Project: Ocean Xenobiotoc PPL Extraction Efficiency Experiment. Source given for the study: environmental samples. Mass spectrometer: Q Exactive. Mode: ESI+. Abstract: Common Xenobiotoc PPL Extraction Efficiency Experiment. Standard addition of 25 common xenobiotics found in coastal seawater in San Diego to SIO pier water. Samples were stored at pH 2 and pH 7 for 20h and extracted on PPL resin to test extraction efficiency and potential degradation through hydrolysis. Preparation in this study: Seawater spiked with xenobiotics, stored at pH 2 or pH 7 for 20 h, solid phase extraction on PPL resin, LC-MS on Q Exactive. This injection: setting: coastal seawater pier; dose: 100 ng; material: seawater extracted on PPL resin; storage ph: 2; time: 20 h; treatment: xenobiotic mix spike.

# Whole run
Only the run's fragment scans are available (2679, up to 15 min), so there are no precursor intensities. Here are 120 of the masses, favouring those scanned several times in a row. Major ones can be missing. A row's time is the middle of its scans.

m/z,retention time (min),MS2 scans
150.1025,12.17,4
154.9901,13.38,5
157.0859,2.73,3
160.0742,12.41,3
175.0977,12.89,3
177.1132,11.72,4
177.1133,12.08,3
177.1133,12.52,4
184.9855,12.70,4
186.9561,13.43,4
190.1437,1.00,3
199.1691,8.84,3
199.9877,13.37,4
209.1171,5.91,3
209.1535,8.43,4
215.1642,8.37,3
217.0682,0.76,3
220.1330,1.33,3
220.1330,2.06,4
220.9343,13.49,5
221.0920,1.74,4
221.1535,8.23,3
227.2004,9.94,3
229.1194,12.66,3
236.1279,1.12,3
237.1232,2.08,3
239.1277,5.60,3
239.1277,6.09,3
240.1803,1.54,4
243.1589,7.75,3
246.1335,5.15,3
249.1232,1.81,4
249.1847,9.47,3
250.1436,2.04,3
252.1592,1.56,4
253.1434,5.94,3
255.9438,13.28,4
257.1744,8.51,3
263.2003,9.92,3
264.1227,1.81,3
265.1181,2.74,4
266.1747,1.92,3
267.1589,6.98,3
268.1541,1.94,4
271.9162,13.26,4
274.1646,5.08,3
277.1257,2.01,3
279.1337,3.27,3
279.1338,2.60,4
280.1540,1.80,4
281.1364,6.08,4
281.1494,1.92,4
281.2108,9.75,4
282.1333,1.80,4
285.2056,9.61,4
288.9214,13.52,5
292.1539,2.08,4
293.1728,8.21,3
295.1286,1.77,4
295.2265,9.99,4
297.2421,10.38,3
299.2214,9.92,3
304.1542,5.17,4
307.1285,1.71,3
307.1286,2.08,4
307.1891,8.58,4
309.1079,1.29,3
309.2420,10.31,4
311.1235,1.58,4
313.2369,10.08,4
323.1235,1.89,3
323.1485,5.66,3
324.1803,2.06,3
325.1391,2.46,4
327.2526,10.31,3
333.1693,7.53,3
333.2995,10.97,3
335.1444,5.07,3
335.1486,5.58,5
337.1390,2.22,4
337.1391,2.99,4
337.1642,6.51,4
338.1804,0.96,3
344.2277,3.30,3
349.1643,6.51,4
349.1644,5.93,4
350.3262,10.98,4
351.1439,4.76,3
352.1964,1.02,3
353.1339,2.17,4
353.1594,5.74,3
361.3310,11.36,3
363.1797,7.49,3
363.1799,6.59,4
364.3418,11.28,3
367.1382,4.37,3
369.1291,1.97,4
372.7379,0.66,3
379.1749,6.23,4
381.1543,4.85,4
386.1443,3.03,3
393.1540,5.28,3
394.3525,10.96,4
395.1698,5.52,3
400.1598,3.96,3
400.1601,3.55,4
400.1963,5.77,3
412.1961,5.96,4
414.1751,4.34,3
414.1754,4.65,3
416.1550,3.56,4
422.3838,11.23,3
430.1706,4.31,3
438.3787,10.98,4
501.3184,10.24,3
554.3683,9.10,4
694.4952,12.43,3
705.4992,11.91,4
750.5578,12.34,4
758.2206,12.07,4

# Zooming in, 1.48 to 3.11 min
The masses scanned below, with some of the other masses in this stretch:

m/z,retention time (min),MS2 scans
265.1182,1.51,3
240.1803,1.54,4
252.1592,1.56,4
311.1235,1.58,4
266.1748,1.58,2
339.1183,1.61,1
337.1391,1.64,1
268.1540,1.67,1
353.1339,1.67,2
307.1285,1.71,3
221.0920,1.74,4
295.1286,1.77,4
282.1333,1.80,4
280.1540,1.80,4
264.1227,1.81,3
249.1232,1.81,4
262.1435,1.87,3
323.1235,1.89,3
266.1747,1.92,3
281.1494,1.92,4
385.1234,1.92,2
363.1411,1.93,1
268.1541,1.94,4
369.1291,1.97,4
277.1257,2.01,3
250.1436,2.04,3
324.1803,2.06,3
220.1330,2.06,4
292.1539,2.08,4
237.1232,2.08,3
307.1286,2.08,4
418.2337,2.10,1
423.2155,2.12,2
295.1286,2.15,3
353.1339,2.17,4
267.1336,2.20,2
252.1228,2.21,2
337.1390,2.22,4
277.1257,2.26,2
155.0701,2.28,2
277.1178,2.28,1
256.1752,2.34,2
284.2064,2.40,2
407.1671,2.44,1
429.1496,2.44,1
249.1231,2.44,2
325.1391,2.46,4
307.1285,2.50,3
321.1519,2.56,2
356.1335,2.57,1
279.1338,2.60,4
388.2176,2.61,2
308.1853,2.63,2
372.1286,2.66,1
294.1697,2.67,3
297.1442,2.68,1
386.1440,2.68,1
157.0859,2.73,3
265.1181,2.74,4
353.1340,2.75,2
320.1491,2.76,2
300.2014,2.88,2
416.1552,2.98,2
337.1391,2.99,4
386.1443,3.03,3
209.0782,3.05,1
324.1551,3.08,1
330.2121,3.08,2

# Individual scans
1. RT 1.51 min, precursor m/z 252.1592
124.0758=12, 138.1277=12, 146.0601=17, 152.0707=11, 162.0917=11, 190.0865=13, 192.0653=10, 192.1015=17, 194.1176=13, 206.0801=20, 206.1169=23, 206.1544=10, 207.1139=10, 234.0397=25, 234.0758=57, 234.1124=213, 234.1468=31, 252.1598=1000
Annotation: Tentative composition C14H22NO3+.

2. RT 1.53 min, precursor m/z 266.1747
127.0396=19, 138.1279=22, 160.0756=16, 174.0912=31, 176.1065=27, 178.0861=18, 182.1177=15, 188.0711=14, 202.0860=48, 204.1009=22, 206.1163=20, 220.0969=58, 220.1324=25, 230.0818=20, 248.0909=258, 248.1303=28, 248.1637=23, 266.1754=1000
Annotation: Composition C15H24NO3+; not identified further.

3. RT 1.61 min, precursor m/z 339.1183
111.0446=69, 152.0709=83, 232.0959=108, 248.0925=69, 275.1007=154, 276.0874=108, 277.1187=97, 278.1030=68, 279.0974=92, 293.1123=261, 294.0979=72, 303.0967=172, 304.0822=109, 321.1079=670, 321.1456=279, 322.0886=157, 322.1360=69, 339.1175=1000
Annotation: Mass differences fit H2O to 321.1079, H2O + NH3 to 304.0822, CH3NO to 294.0979, C2H4O2 to 279.0974. Low-mass fragments fit 152.0709 C8H10NO2+, 111.0446 C6H7O2+.

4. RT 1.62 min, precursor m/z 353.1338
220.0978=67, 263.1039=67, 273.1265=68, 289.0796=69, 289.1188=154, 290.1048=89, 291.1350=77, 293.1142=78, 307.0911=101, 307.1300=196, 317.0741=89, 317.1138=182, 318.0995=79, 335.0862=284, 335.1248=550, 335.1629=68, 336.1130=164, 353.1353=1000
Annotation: Tentative composition C16H21N2O7+.
Peak formulas, by exact mass:
353.1353: C16H21N2O7+ precursor
335.1248: C16H19N2O6+ (loss of H2O)
317.1138: C16H17N2O5+ (loss of 2 H2O)
307.1300: C15H19N2O5+ (loss of CH2O2)
293.1142: C14H17N2O5+ (loss of C2H4O2)
291.1350: C15H19N2O4+ (loss of CH2O3)
289.1188: C15H17N2O4+ (loss of CH2O2 + H2O)
263.1039: C13H15N2O4+ (loss of C3H6O3)
220.0978: C12H14NO3+

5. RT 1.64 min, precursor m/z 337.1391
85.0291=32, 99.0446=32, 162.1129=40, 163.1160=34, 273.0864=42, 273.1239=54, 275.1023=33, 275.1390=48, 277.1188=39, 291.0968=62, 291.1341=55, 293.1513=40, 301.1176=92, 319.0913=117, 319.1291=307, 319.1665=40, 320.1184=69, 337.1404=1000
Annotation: Tentative composition C16H21N2O6+. A better scan would help confirm this.
Peak formulas, by exact mass:
337.1404: C16H21N2O6+ precursor
319.1291: C16H19N2O5+ (loss of H2O)
293.1513: C15H21N2O4+ (loss of CO2)
291.1341: C15H19N2O4+ (loss of CH2O2)
277.1188: C14H17N2O4+ (loss of C2H4O2)
275.1390: C15H19N2O3+ (loss of CH2O3)
273.1239: C15H17N2O3+ (loss of CH2O2 + H2O)
162.1129: C7H16NO3+
99.0446: C5H7O2+
85.0291: C4H5O2+

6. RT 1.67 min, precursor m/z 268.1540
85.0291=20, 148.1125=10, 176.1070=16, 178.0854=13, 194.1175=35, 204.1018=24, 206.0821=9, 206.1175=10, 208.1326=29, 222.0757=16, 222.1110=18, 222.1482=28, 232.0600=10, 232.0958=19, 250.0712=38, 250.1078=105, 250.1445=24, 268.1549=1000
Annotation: Composition C14H22NO4+; not identified further.

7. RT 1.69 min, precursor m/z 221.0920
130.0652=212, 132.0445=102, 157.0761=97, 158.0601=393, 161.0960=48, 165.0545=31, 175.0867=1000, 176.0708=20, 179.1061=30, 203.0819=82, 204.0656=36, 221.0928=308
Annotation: Tentatively Oxindolylalanine, NC(CC1C(=O)Nc2ccccc21)C(=O)O (C11H12N2O3, [M+H]+). Likely class: Indoles and derivatives.
Candidates for C11H12N2O3 [M+H]+, with the chance of each:
Oxindolylalanine, NC(CC1C(=O)Nc2ccccc21)C(=O)O 64%
O=C(O)C1CC2c3ccccc3NOC2N1 4%
2-(3-amino-2-oxo-3,4-dihydro-1H-quinolin-4-yl)acetic acid, NC1C(=O)Nc2ccccc2C1CC(=O)O 4%
O=C(O)C1CC2(O)c3ccccc3NC2N1 3%
none of these 25%
Peak formulas, by exact mass:
221.0928: C11H13N2O3+ precursor
203.0819: C11H11N2O2+ (loss of H2O)
175.0867: C10H11N2O+ (loss of CH2O2)
158.0601: C10H8NO+ (loss of CH5NO2)
157.0761: C10H9N2+ (loss of CH2O2 + H2O)
132.0445: C8H6NO+ (loss of C3H7NO2)
130.0652: C9H8N+ (loss of C2H5NO3)

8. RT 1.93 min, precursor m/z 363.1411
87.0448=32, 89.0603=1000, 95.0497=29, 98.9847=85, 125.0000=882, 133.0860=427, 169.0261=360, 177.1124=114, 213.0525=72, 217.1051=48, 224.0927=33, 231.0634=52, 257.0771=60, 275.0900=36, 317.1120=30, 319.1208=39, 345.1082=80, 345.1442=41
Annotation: Tentatively hexaethylene glycol monophosphate, O=P(O)(O)OCCOCCOCCOCCOCCOCCO (C12H27O10P, [M+H]+). Likely class: Organic phosphoric acids and derivatives.
Candidates for C12H27O10P [M+H]+, with the chance of each:
hexaethylene glycol monophosphate, O=P(O)(O)OCCOCCOCCOCCOCCOCCO 64%
bis[2-[2-(2-hydroxyethoxy)ethoxy]ethyl] hydrogen phosphate, O=P(O)(OCCOCCOCCO)OCCOCCOCCO 11%
none of these 25%
Peak formulas, by exact mass:
231.0634: C6H16O7P+
213.0525: C6H14O6P+
177.1124: C8H17O4+
169.0261: C4H10O5P+
133.0860: C6H13O3+
125.0000: C2H6O4P+
98.9847: H4O4P+
89.0603: C4H9O2+

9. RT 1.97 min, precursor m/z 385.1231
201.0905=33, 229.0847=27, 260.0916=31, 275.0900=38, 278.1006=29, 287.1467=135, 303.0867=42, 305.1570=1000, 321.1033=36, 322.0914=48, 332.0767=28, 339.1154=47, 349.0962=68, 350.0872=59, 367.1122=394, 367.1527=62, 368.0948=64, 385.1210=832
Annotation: Elutes with scan 8, and the two masses fit one molecule, C12H27O10P, as [M+H]+ there and [M+Na]+ here. Going by this scan only: Mass differences fit HPO3 to 305.1570, H3PO4 to 287.1467.

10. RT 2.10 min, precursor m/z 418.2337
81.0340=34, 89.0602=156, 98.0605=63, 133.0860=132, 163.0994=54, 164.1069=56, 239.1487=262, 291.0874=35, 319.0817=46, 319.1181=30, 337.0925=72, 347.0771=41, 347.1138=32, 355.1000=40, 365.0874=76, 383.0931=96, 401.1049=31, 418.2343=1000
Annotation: Low-mass fragments fit 133.0860 C6H13O3+, 98.0605 C5H8NO+, 89.0602 C4H9O2+, 81.0340 C5H5O+. Tentative formulas, best first: C22H32N3O5+, score 0.09.

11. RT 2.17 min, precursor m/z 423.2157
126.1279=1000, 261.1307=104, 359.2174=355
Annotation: C18H35N2O7S+; most likely C18H34N2O7S as [M+H]+. No structure assigned.
Candidates for C18H34N2O7S [M+H]+, with the chance of each:
Lincomycin sulfoxide, CCCC1CC(C(=O)NC(C(C)O)C2OC([S+](C)[O-])C(O)C(O)C2O)N(C)C1 44%
CCCC1CC(NC(=O)C(C(C)O)C2OC([S+](C)[O-])C(O)C(O)C2O)N(C)C1 6%
CCCC1CC(C(=O)NC(C(O)CO)C2OC(SC)C(O)C(O)C2O)N(C)C1 5%
CCCC1CC(C(=O)NC(CC)C2OC(S(C)(=O)=O)C(O)C(O)C2O)N(C)C1 (in silico) 3%
none of these 42%
Peak formulas, by exact mass:
261.1307: C16H21OS+
126.1279: C8H16N+

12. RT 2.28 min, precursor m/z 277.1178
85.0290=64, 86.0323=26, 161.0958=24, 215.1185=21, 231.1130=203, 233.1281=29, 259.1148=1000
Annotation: Mass differences fit CH2O2 to 231.1130. Low-mass fragments fit 85.0290 C4H5O2+.

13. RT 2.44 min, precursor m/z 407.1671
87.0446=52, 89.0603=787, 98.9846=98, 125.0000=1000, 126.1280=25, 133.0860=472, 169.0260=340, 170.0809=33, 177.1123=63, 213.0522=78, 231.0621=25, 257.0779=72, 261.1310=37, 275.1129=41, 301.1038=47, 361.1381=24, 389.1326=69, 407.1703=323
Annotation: C14H32O11P+; most likely C14H31O11P as [M+H]+. No structure assigned. Likely class: Organic phosphoric acids and derivatives.
Candidates for C14H31O11P [M+H]+, with the chance of each:
O=P(O)(O)OCCOCCOCCOCCOCCOCCOCCO (in silico) 20%
none of these 80%
Peak formulas, by exact mass:
407.1703: C14H32O11P+ precursor
275.1129: C12H19O7+
213.0522: C6H14O6P+
177.1123: C8H17O4+
169.0260: C4H10O5P+
133.0860: C6H13O3+
125.0000: C2H6O4P+
98.9846: H4O4P+
89.0603: C4H9O2+
87.0446: C4H7O2+

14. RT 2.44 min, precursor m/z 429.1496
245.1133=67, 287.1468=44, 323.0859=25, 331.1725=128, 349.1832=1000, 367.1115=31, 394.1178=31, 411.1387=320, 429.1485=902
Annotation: Appears at about the same time as scan 13, and the two masses fit one molecule, C14H31O11P, as [M+H]+ there and [M+Na]+ here. So this ion is probably C14H31NaO11P+.

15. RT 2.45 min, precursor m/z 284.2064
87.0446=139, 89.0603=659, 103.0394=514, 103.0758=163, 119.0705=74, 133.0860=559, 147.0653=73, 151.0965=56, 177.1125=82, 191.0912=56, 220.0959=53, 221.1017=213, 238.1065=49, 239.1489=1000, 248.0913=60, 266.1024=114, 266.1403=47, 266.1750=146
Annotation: C12H30NO6+; most likely C12H26O6 as [M+NH4]+. No structure assigned.
Peak formulas, by exact mass:
239.1489: C10H23O6+ (loss of C2H7N)
151.0965: C6H15O4+
147.0653: C6H11O4+
133.0860: C6H13O3+
119.0705: C5H11O3+
103.0758: C5H11O2+
103.0394: C4H7O3+
89.0603: C4H9O2+
87.0446: C4H7O2+

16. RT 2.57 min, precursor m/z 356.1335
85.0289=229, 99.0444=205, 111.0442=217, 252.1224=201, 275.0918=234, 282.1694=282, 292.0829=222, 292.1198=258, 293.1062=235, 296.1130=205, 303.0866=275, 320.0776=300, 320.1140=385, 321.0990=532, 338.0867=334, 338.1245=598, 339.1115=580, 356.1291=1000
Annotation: Tentative composition C16H22NO8+.
Peak formulas, by exact mass:
338.1245: C16H20NO7+ (loss of H2O)
320.1140: C16H18NO6+ (loss of 2 H2O)
303.0866: C16H15O6+ (loss of 2 H2O + NH3)
296.1130: C14H18NO6+ (loss of C2H4O2)
292.1198: C15H18NO5+ (loss of CH2O2 + H2O)
292.0829: C14H14NO6+
275.0918: C15H15O5+
111.0442: C6H7O2+
99.0444: C5H7O2+
85.0289: C4H5O2+

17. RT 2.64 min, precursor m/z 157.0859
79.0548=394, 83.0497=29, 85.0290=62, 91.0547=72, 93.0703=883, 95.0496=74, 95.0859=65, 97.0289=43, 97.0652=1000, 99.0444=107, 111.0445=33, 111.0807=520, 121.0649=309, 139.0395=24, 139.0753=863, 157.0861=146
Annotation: C8H13O3+; most likely C8H12O3 as [M+H]+. No structure assigned.
Candidates for C8H12O3 [M+H]+, with the chance of each:
4-(3-oxobutyl)oxolan-2-one, CC(=O)CCC1COC(=O)C1 7%
5-(3-oxobutyl)oxolan-2-one, CC(=O)CCC1CCC(=O)O1 7%
5,5-dimethyl-3,3a,6,6a-tetrahydrofuro[3,2-b]furan-2-one, CC1(C)CC2OC(=O)CC2O1 6%
none of these 80%
Peak formulas, by exact mass:
157.0861: C8H13O3+ precursor
139.0753: C8H11O2+ (loss of H2O)
121.0649: C8H9O+ (loss of 2 H2O)
111.0807: C7H11O+ (loss of CH2O2)
99.0444: C5H7O2+ (loss of C3H6O)
97.0652: C6H9O+ (loss of C2H4O2)
97.0289: C5H5O2+ (loss of C3H8O)
95.0859: C7H11+ (loss of CH2O3)
95.0496: C6H7O+ (loss of C2H6O2)
93.0703: C7H9+ (loss of CH2O2 + H2O)
91.0547: C7H7+
85.0290: C4H5O2+ (loss of C4H8O)
79.0548: C6H7+ (loss of C2H6O3)

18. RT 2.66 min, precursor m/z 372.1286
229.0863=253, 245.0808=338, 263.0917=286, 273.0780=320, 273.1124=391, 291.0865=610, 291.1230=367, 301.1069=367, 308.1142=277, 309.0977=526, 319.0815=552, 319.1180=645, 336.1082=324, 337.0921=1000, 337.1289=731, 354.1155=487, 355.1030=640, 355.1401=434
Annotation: Composition C16H22NO9+; not identified further.
Peak formulas, by exact mass:
355.1030: C16H19O9+ (loss of NH3)
337.0921: C16H17O8+ (loss of H2O + NH3)
336.1082: C16H18NO7+ (loss of 2 H2O)
319.0815: C16H15O7+ (loss of 2 H2O + NH3)
309.0977: C15H17O7+ (loss of CH5NO2)
308.1142: C15H18NO6+ (loss of CH2O2 + H2O)
291.0865: C15H15O6+
263.0917: C14H15O5+
245.0808: C14H13O4+
229.0863: C14H13O3+

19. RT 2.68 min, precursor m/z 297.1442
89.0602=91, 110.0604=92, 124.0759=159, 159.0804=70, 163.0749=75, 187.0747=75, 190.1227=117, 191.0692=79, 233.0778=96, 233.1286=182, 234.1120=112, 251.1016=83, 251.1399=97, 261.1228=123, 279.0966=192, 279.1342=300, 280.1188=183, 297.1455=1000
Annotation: Composition C14H21N2O5+; not identified further.
Peak formulas, by exact mass:
297.1455: C14H21N2O5+ precursor
280.1188: C14H18NO5+ (loss of NH3)
279.1342: C14H19N2O4+ (loss of H2O)
251.1399: C13H19N2O3+ (loss of CH2O2)
233.1286: C13H17N2O2+ (loss of CH2O2 + H2O)
190.1227: C12H16NO+
163.0749: C10H11O2+
159.0804: C11H11O+
124.0759: C7H10NO+
110.0604: C6H8NO+
89.0602: C4H9O2+

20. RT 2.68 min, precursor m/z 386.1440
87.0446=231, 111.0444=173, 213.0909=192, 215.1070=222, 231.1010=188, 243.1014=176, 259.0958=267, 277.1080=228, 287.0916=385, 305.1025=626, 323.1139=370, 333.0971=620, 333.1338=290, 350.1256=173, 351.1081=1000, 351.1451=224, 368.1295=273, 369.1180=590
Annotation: C17H24NO9+; most likely C17H20O9 as [M+NH4]+. No structure assigned.
Peak formulas, by exact mass:
369.1180: C17H21O9+ (loss of NH3)
351.1081: C17H19O8+ (loss of H2O + NH3)
333.0971: C17H17O7+ (loss of 2 H2O + NH3)
323.1139: C16H19O7+ (loss of CH5NO2)
305.1025: C16H17O6+
287.0916: C16H15O5+
277.1080: C15H17O5+
243.1014: C15H15O3+
215.1070: C14H15O2+
213.0909: C14H13O2+
111.0444: C6H7O2+
87.0446: C4H7O2+

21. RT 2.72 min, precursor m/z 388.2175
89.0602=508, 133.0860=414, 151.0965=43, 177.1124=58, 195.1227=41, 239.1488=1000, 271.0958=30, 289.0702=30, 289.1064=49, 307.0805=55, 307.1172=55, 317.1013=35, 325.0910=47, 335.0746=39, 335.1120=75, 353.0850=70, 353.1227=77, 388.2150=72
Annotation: C15H34NO10+; most likely C15H30O10 as [M+NH4]+. No structure assigned.
Peak formulas, by exact mass:
388.2150: C15H34NO10+ precursor
239.1488: C10H23O6+
195.1227: C8H19O5+
177.1124: C8H17O4+
151.0965: C6H15O4+
133.0860: C6H13O3+
89.0602: C4H9O2+

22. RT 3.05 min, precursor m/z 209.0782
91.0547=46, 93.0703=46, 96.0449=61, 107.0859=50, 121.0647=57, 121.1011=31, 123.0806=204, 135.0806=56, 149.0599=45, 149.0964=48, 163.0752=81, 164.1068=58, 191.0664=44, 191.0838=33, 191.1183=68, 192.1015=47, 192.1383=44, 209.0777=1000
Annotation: C9H14NaO4+; most likely C9H14O4 as [M+Na]+. No structure assigned.
Peak formulas, by exact mass:
209.0777: C9H14NaO4+ precursor
149.0599: C9H9O2+
135.0806: C9H11O+
121.0647: C8H9O+
107.0859: C8H11+
93.0703: C7H9+
91.0547: C7H7+

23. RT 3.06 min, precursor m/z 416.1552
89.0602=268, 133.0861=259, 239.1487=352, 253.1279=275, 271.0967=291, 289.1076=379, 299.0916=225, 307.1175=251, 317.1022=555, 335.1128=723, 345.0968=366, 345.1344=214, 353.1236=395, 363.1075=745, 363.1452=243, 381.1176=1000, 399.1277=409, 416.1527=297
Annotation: C18H26NO10+; most likely C18H22O10 as [M+NH4]+. No structure assigned.
Peak formulas, by exact mass:
416.1527: C18H26NO10+ precursor
363.1075: C18H19O8+ (loss of 2 H2O + NH3)
353.1236: C17H21O8+ (loss of CH5NO2)
345.0968: C18H17O7+
335.1128: C17H19O7+
317.1022: C17H17O6+
307.1175: C16H19O6+
299.0916: C17H15O5+
289.1076: C16H17O5+
271.0967: C16H15O4+
133.0861: C6H13O3+
89.0602: C4H9O2+

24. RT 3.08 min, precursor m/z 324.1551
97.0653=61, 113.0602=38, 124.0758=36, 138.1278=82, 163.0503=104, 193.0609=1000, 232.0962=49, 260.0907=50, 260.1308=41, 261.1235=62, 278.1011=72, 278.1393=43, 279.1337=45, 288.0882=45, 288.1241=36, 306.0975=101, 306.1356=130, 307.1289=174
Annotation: C15H22N3O5+; most likely C15H21N3O5 as [M+H]+. No structure assigned.
Peak formulas, by exact mass:
307.1289: C15H19N2O5+ (loss of NH3)
261.1235: C14H17N2O3+ (loss of CH5NO2)
193.0609: C9H9N2O3+
163.0503: C8H7N2O2+
138.1278: C9H16N+
97.0653: C6H9O+

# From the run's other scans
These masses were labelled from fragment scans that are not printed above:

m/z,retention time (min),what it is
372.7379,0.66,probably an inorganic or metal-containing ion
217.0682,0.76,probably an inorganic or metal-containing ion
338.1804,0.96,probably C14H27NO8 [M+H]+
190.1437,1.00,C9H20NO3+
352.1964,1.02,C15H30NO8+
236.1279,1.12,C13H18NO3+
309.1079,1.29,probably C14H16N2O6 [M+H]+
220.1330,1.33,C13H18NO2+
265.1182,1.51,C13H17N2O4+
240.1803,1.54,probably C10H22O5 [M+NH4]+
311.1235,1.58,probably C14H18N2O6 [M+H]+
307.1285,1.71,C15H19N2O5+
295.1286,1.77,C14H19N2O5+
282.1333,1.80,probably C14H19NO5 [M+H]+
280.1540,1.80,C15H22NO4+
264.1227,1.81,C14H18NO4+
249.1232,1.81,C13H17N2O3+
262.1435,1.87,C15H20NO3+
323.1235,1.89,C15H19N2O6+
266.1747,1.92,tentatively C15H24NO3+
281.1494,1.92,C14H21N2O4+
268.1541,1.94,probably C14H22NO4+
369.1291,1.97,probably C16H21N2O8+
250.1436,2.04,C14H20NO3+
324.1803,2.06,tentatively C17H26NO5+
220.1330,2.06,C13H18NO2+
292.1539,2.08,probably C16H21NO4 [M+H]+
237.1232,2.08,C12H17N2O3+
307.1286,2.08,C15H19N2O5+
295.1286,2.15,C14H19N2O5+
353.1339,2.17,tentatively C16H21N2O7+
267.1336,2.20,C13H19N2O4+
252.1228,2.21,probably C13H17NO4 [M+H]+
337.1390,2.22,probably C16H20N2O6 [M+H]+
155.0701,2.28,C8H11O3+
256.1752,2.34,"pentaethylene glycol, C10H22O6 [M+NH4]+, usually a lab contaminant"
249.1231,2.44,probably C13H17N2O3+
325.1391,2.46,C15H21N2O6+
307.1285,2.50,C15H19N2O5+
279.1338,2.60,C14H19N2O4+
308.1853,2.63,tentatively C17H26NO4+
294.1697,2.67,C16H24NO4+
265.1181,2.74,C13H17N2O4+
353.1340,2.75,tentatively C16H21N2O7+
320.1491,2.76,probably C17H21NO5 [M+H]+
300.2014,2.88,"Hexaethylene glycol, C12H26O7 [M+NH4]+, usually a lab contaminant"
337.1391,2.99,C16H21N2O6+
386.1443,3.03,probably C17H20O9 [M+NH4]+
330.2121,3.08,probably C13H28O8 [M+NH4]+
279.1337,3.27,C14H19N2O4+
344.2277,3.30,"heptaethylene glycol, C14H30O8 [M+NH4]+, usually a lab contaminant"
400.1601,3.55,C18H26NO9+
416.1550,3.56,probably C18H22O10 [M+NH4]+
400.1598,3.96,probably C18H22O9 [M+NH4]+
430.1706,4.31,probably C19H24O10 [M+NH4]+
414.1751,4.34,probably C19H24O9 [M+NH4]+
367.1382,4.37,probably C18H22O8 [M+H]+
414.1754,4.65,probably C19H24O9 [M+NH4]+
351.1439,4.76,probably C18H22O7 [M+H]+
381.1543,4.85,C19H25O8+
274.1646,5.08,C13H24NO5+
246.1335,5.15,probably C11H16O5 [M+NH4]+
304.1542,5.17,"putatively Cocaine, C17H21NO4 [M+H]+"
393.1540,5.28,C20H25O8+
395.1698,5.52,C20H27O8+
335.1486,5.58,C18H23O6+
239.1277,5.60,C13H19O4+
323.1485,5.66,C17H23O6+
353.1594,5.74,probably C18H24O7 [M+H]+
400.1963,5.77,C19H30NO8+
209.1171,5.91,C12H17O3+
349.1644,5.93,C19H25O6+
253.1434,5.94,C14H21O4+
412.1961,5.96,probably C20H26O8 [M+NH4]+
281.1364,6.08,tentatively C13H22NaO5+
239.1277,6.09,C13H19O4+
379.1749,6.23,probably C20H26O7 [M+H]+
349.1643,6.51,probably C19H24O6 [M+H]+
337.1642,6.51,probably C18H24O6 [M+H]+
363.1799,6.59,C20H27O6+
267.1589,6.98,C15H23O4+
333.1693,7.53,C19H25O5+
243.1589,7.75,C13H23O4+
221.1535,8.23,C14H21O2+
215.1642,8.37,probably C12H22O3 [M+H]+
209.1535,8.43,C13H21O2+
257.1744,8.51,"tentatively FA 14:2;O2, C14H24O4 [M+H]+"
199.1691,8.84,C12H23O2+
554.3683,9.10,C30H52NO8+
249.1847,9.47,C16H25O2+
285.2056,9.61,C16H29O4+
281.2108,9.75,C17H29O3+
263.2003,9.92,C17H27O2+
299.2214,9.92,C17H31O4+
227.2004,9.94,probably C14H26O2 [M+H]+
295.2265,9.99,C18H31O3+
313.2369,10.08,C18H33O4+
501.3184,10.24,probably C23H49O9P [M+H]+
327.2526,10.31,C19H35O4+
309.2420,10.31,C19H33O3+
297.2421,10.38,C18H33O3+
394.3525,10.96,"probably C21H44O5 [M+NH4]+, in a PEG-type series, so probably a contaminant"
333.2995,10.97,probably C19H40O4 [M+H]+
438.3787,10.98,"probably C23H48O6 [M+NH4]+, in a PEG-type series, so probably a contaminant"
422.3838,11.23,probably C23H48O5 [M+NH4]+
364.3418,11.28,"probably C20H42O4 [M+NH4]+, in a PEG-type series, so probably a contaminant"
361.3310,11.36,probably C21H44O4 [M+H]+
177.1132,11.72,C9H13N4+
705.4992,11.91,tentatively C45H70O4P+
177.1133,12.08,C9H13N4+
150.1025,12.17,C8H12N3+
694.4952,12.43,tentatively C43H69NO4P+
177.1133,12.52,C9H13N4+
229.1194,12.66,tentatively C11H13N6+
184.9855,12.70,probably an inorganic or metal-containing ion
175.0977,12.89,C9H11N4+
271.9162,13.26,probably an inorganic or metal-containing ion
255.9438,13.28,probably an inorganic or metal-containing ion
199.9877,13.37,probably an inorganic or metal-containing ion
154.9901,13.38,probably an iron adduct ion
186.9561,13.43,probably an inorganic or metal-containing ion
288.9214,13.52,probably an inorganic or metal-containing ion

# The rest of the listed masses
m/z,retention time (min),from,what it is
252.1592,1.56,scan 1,tentatively C14H22NO3+
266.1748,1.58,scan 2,probably C15H24NO3+
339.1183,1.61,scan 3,no label
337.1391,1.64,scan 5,tentatively C16H21N2O6+
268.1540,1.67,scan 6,probably C14H22NO4+
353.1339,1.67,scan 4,tentatively C16H21N2O7+
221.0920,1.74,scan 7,"tentatively Oxindolylalanine, C11H12N2O3 [M+H]+"
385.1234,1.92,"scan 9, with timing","probably [M+Na]+ of the molecule that gives 363.1411 (tentatively hexaethylene glycol monophosphate), usually a lab contaminant"
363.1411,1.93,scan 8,"tentatively hexaethylene glycol monophosphate, C12H27O10P [M+H]+, usually a lab contaminant"
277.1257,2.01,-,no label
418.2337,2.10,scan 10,no label
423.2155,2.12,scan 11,probably C18H34N2O7S [M+H]+
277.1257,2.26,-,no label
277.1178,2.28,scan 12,no label
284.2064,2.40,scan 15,"probably C12H26O6 [M+NH4]+, in a PEG-type series, so probably a contaminant"
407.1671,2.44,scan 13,probably C14H31O11P [M+H]+
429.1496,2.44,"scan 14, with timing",probably [M+Na]+ of the molecule that gives 407.1671 (C14H31O11P)
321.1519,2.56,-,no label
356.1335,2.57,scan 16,tentatively C16H22NO8+
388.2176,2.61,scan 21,probably C15H30O10 [M+NH4]+
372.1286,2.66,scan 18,C16H22NO9+
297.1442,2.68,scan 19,C14H21N2O5+
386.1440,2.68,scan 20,probably C17H20O9 [M+NH4]+
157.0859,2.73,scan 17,probably C8H12O3 [M+H]+
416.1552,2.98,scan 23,probably C18H22O10 [M+NH4]+
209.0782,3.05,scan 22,probably C9H14O4 [M+Na]+
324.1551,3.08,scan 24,probably C15H21N3O5 [M+H]+
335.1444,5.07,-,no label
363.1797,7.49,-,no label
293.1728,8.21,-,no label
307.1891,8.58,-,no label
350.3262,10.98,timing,probably [M+NH4]+ of the molecule that gives 333.2995 (C19H40O4)
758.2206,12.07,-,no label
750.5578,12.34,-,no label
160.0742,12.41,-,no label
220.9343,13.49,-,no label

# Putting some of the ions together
- At 1.93 min, 2 masses probably come from one molecule, tentatively hexaethylene glycol monophosphate (C12H27O10P), usually a lab contaminant: 363.1411 [M+H]+ and 385.1234 [M+Na]+.
- At 2.44 min, 2 masses probably come from one molecule, C14H31O11P: 407.1671 [M+H]+ and 429.1496 [M+Na]+.
- At 10.97 min, 2 masses probably come from one molecule, C19H40O4: 333.2995 [M+H]+ and 350.3262 [M+NH4]+.